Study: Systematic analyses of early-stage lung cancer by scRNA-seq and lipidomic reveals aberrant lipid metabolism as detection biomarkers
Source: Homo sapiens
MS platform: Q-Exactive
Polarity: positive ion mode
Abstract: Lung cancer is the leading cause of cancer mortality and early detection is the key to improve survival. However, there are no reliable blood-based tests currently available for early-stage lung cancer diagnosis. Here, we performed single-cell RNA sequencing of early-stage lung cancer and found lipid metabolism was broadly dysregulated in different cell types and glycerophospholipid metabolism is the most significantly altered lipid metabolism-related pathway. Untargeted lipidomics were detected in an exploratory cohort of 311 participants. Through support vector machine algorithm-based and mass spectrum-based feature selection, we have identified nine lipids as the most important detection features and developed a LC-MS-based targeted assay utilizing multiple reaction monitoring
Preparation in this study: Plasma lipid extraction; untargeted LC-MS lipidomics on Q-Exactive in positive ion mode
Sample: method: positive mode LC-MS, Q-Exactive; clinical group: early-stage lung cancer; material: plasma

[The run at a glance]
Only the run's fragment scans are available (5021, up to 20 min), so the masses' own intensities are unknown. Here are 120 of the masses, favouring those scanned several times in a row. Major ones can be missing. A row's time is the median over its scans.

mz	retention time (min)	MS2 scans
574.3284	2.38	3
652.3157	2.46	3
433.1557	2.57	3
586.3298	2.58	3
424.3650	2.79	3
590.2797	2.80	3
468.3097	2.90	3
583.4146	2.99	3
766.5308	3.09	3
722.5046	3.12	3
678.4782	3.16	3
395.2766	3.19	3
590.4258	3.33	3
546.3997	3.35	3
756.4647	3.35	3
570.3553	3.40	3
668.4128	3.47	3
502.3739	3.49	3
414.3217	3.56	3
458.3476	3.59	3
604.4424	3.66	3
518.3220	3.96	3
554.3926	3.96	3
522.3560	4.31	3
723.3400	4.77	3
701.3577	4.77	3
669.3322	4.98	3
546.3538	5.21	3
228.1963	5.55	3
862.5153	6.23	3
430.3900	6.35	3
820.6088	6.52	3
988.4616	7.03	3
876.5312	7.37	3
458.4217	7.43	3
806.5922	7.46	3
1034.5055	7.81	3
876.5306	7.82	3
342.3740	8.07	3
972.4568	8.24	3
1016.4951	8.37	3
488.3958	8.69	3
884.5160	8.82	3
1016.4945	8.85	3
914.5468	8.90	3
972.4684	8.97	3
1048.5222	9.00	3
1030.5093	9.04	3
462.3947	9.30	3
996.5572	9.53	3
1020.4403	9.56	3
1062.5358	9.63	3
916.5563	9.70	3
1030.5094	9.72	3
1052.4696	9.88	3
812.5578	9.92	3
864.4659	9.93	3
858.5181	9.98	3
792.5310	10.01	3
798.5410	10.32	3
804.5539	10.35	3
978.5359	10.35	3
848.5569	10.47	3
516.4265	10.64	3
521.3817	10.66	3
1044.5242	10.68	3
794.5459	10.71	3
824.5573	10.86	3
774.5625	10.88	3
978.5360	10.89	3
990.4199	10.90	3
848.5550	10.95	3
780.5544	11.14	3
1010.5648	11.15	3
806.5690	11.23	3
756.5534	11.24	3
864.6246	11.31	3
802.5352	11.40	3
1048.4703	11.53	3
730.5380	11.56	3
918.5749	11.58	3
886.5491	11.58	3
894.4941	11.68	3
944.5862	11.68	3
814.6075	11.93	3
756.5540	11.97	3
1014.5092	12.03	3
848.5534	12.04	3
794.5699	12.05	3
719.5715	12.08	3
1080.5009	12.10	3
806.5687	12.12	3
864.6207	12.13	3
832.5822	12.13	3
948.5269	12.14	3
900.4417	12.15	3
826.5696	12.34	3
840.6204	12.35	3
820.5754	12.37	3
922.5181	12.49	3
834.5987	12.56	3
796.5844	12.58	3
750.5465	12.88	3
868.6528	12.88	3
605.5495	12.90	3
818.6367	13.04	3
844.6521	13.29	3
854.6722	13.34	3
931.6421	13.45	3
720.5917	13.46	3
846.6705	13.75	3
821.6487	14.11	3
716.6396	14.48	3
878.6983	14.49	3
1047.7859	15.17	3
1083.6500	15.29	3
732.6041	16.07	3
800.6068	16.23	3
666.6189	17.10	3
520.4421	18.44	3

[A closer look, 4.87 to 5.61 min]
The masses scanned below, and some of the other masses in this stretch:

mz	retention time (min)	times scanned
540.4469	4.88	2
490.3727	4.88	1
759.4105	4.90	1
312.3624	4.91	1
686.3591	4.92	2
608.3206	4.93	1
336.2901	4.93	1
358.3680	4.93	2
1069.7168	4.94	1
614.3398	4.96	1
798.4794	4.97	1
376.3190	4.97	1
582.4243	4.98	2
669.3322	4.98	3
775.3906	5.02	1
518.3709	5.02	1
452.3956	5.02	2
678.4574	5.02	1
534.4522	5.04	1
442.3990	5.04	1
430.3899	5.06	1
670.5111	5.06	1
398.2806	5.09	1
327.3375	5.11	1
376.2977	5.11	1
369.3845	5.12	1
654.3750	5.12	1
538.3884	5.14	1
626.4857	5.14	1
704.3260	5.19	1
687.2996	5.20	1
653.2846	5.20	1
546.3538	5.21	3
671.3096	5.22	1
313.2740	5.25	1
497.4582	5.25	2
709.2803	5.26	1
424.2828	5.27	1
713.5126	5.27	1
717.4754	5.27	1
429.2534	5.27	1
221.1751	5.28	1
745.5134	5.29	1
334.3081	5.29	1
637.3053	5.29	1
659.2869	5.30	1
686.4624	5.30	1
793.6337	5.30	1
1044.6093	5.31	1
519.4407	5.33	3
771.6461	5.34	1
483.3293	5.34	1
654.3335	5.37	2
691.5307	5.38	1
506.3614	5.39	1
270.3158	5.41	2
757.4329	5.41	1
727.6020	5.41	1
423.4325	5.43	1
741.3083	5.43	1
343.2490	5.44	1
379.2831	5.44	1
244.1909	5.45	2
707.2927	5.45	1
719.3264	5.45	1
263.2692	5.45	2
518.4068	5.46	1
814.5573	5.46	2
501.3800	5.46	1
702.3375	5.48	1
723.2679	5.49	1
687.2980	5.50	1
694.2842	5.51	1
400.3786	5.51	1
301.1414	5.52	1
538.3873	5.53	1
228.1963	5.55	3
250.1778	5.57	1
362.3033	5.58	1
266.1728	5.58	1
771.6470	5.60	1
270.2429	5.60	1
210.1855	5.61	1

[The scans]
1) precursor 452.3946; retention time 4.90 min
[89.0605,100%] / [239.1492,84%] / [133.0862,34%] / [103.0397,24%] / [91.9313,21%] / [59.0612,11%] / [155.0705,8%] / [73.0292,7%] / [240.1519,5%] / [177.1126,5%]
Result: [M+NH4]+ of C24H50O6; probably CCCCCCCCCCCCCCOCCOCCOCCOCCOCCO or a near isomer. Estimated probability 0.73.
Peaks: 239.1492 C10H23O6+; 155.0705 C8H11O3+; 103.0397 C4H7O3+; 73.0292 C3H5O2+

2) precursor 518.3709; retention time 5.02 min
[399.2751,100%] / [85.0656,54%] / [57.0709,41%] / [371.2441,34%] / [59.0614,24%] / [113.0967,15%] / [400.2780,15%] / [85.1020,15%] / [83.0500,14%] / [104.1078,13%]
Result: By mass alone: 104.1078 C5H14NO+, 85.1020 C6H13+, 59.0614 C2H7N2+, 57.0709 C4H9+.

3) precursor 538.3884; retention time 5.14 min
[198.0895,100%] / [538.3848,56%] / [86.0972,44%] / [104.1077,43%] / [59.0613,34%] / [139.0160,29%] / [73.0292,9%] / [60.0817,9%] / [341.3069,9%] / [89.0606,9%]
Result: Level 3: related to LPC 18:0, with +CH2 (+14.0157 Da). (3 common, 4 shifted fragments) Ion C27H57NO7P+, neutral C27H56NO7P. The formula is firmer than the structure.
Peaks: 538.3848 precursor; 341.3069 C21H41O3+; 198.0895 C6H17NO4P+; 139.0160 C3H8O4P+; 104.1077 C5H14NO+; 86.0972 C5H12N+

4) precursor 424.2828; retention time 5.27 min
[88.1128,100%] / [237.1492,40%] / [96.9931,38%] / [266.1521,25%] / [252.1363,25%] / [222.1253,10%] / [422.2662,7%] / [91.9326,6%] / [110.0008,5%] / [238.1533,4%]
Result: By mass alone: 88.1128 C5H14N+. Tentative formulas, best first: C20H43NO6P+ 0.47.

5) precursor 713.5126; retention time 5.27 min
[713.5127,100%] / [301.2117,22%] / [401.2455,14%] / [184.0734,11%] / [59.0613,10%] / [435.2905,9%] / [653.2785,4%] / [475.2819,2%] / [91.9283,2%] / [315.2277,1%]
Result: By mass alone: 59.0613 C2H7N2+.

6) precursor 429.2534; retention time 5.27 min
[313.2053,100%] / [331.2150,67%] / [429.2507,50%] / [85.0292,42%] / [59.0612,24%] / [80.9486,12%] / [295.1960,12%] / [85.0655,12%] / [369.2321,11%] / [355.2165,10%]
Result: Mass differences fit C2H4O2 to 369.2321. By mass alone: 85.0292 C4H5O2+, 59.0612 C2H7N2+.

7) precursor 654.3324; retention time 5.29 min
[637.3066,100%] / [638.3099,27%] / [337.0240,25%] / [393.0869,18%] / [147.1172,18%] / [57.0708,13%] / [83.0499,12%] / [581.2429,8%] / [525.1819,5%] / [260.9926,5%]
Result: Tentatively CC(C)(C)c1ccc(OP2(=O)OCC3(CO2)COP(=O)(Oc2ccc(C(C)(C)C)cc2C(C)(C)C)OC3)c(C(C)(C)C)c1 (C33H50O8P2, [M+NH4]+). Estimated probability 0.63.
Peaks: 637.3066 C33H51O8P2+; 581.2429 C29H43O8P2+; 525.1819 C25H35O8P2+; 393.0869 C15H23O8P2+; 260.9926 C5H11O8P2+; 147.1172 C11H15+; 83.0499 C5H7O+; 57.0708 C4H9+
Chance of each structure for C33H50O8P2 [M+NH4]+: CC(C)(C)c1ccc(OP2(=O)OCC3(CO2)COP(=O)(Oc2ccc(C(C)(C)C)cc2C(C)(C)C)OC3)c(C(C)(C)C)c1 63%; not listed 37%

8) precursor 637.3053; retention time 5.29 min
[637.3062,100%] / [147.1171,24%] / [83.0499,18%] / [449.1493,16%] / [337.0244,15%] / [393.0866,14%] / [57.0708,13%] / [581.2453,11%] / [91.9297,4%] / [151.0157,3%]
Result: Elutes with scan 7, and the two masses fit one molecule, C33H50O8P2, as [M+NH4]+ there and [M+H]+ here. The ion is then C33H51O8P2+.
Peaks: 637.3062 precursor; 581.2453 C29H43O8P2+; 449.1493 C19H31O8P2+; 393.0866 C15H23O8P2+; 151.0157 C4H8O4P+; 147.1171 C11H15+; 83.0499 C5H7O+; 57.0708 C4H9+

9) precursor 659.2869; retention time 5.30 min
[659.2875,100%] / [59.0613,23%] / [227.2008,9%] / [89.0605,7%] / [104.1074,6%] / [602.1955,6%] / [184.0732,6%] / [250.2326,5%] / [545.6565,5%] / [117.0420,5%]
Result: Comes out with scan 7, and the two masses fit one molecule, C33H50O8P2, as [M+NH4]+ there and [M+Na]+ here. That would make the ion C33H50NaO8P2+.

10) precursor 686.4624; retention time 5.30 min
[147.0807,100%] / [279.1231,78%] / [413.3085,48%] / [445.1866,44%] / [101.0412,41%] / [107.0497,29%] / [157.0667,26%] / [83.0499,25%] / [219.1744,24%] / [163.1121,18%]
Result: Ion C40H64NO8+, likely [M+NH4]+ of C40H60O8; structure open. Estimated probability 0.82.
Peaks: 445.1866 C24H29O8+; 413.3085 C27H41O3+; 279.1231 C15H19O5+; 219.1744 C15H23O+; 163.1121 C11H15O+; 157.0667 C11H9O+; 147.0807 C10H11O+; 107.0497 C7H7O+; 83.0499 C5H7O+
Chance of each structure for C40H60O8 [M+NH4]+: CC(C)(C)c1cc(CCC(=O)OCC2(COC(=O)CCc3cc(C(C)(C)C)c(O)c(C(C)(C)C)c3)COCOC2)cc(C(C)(C)C)c1O (in silico) 15%; CC(COC=O)(COC(=O)CCc1cc(C(C)(C)C)c(O)c(C(C)(C)C)c1)COC(=O)CCc1cc(C(C)(C)C)c(O)c(C(C)(C)C)c1 4%; not listed 81%

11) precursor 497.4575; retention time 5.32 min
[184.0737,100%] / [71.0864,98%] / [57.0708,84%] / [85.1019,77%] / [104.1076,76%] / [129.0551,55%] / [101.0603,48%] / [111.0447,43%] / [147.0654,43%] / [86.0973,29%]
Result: By mass alone: 104.1076 C5H14NO+, 86.0973 C5H12N+, 85.1019 C6H13+, 71.0864 C5H11+, 57.0708 C4H9+.

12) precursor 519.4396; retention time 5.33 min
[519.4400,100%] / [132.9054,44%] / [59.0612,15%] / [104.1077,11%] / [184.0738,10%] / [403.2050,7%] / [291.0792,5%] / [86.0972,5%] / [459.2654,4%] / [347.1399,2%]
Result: By mass alone: 104.1077 C5H14NO+, 86.0972 C5H12N+, 59.0612 C2H7N2+.

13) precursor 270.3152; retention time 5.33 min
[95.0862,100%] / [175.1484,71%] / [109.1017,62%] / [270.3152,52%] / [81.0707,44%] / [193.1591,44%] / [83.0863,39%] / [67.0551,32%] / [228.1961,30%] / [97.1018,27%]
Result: The ion is C18H40N+.

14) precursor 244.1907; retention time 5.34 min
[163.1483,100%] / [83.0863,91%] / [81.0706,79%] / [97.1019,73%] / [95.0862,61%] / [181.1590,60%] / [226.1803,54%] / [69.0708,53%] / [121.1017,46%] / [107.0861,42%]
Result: Level 3: related to the [M+H]+ ion of Brassylic acid, O=C(O)CCCCCCCCCCCC(=O)O, with +HN -O (-0.9840 Da). 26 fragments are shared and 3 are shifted. That gives C13H25NO3 ([M+H]+). Reads as O replaced by NH (such as acid to amide). Treat the relationship as a lead only.
Peaks: 226.1803 C13H24NO2+; 181.1590 C12H21O+; 163.1483 C12H19+; 121.1017 C9H13+; 107.0861 C8H11+; 97.1019 C7H13+; 95.0862 C7H11+; 83.0863 C6H11+; 81.0706 C6H9+; 69.0708 C5H9+

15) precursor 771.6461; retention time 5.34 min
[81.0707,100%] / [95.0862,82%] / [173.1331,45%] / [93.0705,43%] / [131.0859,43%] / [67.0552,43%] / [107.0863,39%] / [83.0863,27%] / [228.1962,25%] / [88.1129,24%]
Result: By mass alone: 173.1331 C13H17+, 131.0859 C10H11+, 107.0863 C8H11+, 95.0862 C7H11+, 93.0705 C7H9+, 88.1129 C5H14N+, 83.0863 C6H11+, 81.0707 C6H9+, 67.0552 C5H7+.

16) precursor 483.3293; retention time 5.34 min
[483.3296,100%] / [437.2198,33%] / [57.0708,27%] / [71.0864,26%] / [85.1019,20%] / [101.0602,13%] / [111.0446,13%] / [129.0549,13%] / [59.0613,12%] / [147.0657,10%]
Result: By mass alone: 85.1019 C6H13+, 71.0864 C5H11+, 59.0613 C2H7N2+, 57.0708 C4H9+.

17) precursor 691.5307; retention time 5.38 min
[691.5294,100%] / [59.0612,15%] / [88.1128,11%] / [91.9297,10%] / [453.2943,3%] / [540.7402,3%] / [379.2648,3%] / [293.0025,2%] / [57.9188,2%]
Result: By mass alone: 88.1128 C5H14N+, 59.0612 C2H7N2+.

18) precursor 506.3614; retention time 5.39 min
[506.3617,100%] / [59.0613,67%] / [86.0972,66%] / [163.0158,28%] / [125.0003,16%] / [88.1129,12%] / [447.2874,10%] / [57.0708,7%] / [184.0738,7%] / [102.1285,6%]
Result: Tentative composition C26H53NO6P+. A better scan would help confirm this. Estimated probability 0.81.
Peaks: 506.3617 precursor; 447.2874 C23H44O6P+; 184.0738 C5H15NO4P+; 163.0158 C5H8O4P+; 125.0003 C2H6O4P+; 102.1285 C6H16N+; 88.1129 C5H14N+; 86.0972 C5H12N+; 57.0708 C4H9+

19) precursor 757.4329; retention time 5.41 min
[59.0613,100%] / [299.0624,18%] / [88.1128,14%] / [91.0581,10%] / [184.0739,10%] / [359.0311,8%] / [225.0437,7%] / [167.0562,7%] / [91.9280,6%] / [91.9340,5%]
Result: By mass alone: 88.1128 C5H14N+, 59.0613 C2H7N2+.

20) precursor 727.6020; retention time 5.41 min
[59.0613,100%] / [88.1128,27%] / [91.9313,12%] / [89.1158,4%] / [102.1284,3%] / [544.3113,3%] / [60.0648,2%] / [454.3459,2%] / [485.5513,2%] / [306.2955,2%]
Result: By mass alone: 88.1128 C5H14N+, 59.0613 C2H7N2+.

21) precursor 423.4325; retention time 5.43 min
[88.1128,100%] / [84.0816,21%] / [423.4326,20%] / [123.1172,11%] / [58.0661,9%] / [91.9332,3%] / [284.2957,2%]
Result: [M+H]+ of C27H54N2O; probably N-(2,2,6,6-tetramethylpiperidin-4-yl)octadecanamide, CCCCCCCCCCCCCCCCCC(=O)NC1CC(C)(C)NC(C)(C)C1 or a near isomer. Estimated probability 0.74.
Peaks: 423.4326 precursor; 123.1172 C9H15+; 88.1128 C5H14N+; 84.0816 C5H10N+; 58.0661 C3H8N+

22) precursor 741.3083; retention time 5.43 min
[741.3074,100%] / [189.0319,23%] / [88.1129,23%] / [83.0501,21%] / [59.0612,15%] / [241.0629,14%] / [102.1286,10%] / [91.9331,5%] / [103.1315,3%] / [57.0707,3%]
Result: By mass alone: 102.1286 C6H16N+, 88.1129 C5H14N+, 59.0612 C2H7N2+, 57.0707 C4H9+.

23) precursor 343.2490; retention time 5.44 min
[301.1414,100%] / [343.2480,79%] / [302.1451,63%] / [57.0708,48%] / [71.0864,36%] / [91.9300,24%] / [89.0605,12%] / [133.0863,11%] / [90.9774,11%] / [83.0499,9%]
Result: By mass alone: 89.0605 C4H9O2+, 71.0864 C5H11+, 57.0708 C4H9+.

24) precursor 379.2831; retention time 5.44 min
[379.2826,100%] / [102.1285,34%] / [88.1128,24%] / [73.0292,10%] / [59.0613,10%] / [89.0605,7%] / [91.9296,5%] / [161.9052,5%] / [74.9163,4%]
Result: By mass alone: 102.1285 C6H16N+, 89.0605 C4H9O2+, 88.1128 C5H14N+, 73.0292 C3H5O2+, 59.0613 C2H7N2+.

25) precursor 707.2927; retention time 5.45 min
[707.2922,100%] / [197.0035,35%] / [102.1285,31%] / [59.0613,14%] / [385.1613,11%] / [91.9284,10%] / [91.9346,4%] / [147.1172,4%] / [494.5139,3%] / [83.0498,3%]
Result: By mass alone: 147.1172 C11H15+, 102.1285 C6H16N+, 59.0613 C2H7N2+.

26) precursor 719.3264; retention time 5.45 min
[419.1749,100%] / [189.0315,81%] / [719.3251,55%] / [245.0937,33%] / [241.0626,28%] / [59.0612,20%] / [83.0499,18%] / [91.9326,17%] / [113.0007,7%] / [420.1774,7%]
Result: By mass alone: 59.0612 C2H7N2+.

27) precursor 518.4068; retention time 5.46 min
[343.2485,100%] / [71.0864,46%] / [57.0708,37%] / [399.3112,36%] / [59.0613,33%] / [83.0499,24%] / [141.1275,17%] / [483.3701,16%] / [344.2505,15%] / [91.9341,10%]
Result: Mass differences fit H2O + NH3 to 483.3701. By mass alone: 71.0864 C5H11+, 59.0613 C2H7N2+, 57.0708 C4H9+.

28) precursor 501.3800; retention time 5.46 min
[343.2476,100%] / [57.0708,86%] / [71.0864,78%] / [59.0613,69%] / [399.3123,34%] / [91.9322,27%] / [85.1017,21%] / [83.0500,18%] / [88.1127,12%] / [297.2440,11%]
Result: By mass alone: 88.1127 C5H14N+, 85.1017 C6H13+, 71.0864 C5H11+, 59.0613 C2H7N2+, 57.0708 C4H9+.

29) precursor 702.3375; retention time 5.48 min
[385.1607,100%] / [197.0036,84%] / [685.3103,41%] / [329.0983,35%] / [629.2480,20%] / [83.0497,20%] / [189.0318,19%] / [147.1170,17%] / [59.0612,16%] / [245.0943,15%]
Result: By mass alone: 59.0612 C2H7N2+.

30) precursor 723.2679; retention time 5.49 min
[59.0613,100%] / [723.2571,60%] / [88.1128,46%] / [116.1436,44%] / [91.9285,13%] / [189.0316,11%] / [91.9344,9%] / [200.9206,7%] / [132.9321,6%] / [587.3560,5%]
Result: By mass alone: 116.1436 C7H18N+, 88.1128 C5H14N+, 59.0613 C2H7N2+.

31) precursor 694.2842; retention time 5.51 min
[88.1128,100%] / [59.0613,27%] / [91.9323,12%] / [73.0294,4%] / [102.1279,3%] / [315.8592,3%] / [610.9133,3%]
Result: By mass alone: 88.1128 C5H14N+, 59.0613 C2H7N2+.

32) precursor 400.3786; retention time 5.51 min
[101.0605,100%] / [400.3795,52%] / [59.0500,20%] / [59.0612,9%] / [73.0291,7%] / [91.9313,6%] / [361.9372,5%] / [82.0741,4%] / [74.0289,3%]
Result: Tentative composition C24H50NO3+. Estimated probability 0.50.
Peaks: 400.3795 precursor; 101.0605 C5H9O2+; 73.0291 C3H5O2+; 59.0500 C3H7O+

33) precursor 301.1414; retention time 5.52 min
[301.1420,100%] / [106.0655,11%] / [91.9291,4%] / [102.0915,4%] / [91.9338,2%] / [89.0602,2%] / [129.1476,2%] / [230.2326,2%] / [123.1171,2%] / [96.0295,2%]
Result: By mass alone: 123.1171 C9H15+, 106.0655 C7H8N+, 89.0602 C4H9O2+.

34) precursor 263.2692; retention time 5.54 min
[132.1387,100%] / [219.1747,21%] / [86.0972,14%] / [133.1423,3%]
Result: Tentative composition C14H35N2O2+. Estimated probability 0.78.
Peaks: 132.1387 C7H18NO+; 86.0972 C5H12N+

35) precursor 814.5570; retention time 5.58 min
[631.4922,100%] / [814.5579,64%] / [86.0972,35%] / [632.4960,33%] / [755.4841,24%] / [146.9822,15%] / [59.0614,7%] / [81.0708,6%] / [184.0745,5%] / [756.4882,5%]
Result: Probably PC 34:1;O2, C42H82NO10P, as [M+Na]+. Estimated probability 0.79.
Peaks: 814.5579 precursor; 755.4841 C39H73NaO10P+; 146.9822 C2H5NaO4P+; 86.0972 C5H12N+; 81.0708 C6H9+

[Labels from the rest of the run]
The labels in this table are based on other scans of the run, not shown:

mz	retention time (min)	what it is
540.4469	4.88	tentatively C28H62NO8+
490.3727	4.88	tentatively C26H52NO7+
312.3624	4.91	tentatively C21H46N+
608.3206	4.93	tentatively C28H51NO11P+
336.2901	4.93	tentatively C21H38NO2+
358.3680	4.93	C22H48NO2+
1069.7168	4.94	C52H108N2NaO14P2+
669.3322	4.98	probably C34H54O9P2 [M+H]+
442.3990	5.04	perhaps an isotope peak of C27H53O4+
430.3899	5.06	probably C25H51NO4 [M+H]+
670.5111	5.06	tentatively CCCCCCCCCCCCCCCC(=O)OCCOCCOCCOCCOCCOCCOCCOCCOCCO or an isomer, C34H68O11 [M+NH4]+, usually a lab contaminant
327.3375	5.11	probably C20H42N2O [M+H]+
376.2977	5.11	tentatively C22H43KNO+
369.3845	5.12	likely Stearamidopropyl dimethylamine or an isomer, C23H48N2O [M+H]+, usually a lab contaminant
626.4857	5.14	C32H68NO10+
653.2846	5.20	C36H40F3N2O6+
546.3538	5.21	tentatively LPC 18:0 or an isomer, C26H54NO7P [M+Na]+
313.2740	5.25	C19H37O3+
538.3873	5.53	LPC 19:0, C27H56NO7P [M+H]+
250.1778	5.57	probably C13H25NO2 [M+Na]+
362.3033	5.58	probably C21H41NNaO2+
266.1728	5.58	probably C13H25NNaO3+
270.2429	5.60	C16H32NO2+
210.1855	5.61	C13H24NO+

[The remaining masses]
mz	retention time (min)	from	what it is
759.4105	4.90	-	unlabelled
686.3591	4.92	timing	probably [M+NH4]+ of the molecule that gives 669.3322 (C34H54O9P2)
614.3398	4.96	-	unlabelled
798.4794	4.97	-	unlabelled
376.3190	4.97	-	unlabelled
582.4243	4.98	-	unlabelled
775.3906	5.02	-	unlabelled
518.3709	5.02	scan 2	unlabelled
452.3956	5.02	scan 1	likely CCCCCCCCCCCCCCOCCOCCOCCOCCOCCO or an isomer, C24H50O6 [M+NH4]+, usually a lab contaminant
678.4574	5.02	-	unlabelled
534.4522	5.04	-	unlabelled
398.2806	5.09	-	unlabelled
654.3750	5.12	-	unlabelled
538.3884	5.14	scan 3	C27H57NO7P+
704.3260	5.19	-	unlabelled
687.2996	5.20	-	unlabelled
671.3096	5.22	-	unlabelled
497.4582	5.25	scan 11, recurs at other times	unlabelled (perhaps background, or a peak's tail)
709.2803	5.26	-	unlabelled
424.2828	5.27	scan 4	unlabelled
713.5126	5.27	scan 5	unlabelled
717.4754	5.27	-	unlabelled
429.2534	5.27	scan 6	unlabelled
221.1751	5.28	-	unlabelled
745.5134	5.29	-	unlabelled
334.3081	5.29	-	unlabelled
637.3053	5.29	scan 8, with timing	probably [M+H]+ of the molecule that gives 654.3335 (C33H50O8P2), usually a lab contaminant
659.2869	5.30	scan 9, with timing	probably [M+Na]+ of the molecule that gives 654.3335 (C33H50O8P2), usually a lab contaminant
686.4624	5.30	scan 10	probably C40H60O8 [M+NH4]+
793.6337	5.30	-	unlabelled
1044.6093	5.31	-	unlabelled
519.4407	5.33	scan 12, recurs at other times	unlabelled (perhaps background, or a peak's tail)
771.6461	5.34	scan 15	unlabelled
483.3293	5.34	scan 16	unlabelled
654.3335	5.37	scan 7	tentatively CC(C)(C)c1ccc(OP2(=O)OCC3(CO2)COP(=O)(Oc2ccc(C(C)(C)C)cc2C(C)(C)C)OC3)c(C(C)(C)C)c1, C33H50O8P2 [M+NH4]+, usually a lab contaminant
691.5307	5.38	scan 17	unlabelled
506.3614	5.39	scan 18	tentatively C26H53NO6P+
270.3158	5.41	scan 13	probably C18H40N+
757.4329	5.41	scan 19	unlabelled
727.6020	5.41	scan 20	unlabelled
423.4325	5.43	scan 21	likely N-(2,2,6,6-tetramethylpiperidin-4-yl)octadecanamide or an isomer, C27H54N2O [M+H]+, usually a lab contaminant
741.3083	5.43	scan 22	unlabelled
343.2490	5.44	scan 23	unlabelled
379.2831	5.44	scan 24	unlabelled
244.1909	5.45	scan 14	probably C13H25NO3 [M+H]+
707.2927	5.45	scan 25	unlabelled
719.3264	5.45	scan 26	unlabelled
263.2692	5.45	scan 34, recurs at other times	tentatively C14H35N2O2+ (perhaps background, or a peak's tail)
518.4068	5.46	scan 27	unlabelled
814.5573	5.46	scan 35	likely PC 34:1;O2, C42H82NO10P [M+Na]+
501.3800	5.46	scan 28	unlabelled
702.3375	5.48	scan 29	unlabelled
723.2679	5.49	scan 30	unlabelled
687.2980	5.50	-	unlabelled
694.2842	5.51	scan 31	unlabelled
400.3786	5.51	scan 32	tentatively C24H50NO3+
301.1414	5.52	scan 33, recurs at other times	unlabelled (perhaps background, or a peak's tail)
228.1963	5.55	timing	probably [M+H]+ of the molecule that gives 250.1778 (C13H25NO2)
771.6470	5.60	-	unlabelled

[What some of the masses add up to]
- At 4.98 min, 2 masses probably come from one molecule, C34H54O9P2: 669.3322 [M+H]+ and 686.3591 [M+NH4]+.
- At 5.37 min, 3 masses probably come from one molecule, tentatively CC(C)(C)c1ccc(OP2(=O)OCC3(CO2)COP(=O)(Oc2ccc(C(C)(C)C)cc2C(C)(C)C)OC3)c(C(C)(C)C)c1 (C33H50O8P2), usually a lab contaminant: 654.3335 [M+NH4]+, 637.3053 [M+H]+ and 659.2869 [M+Na]+.
- At 5.57 min, 2 masses probably come from one molecule, C13H25NO2: 250.1778 [M+Na]+ and 228.1963 [M+H]+.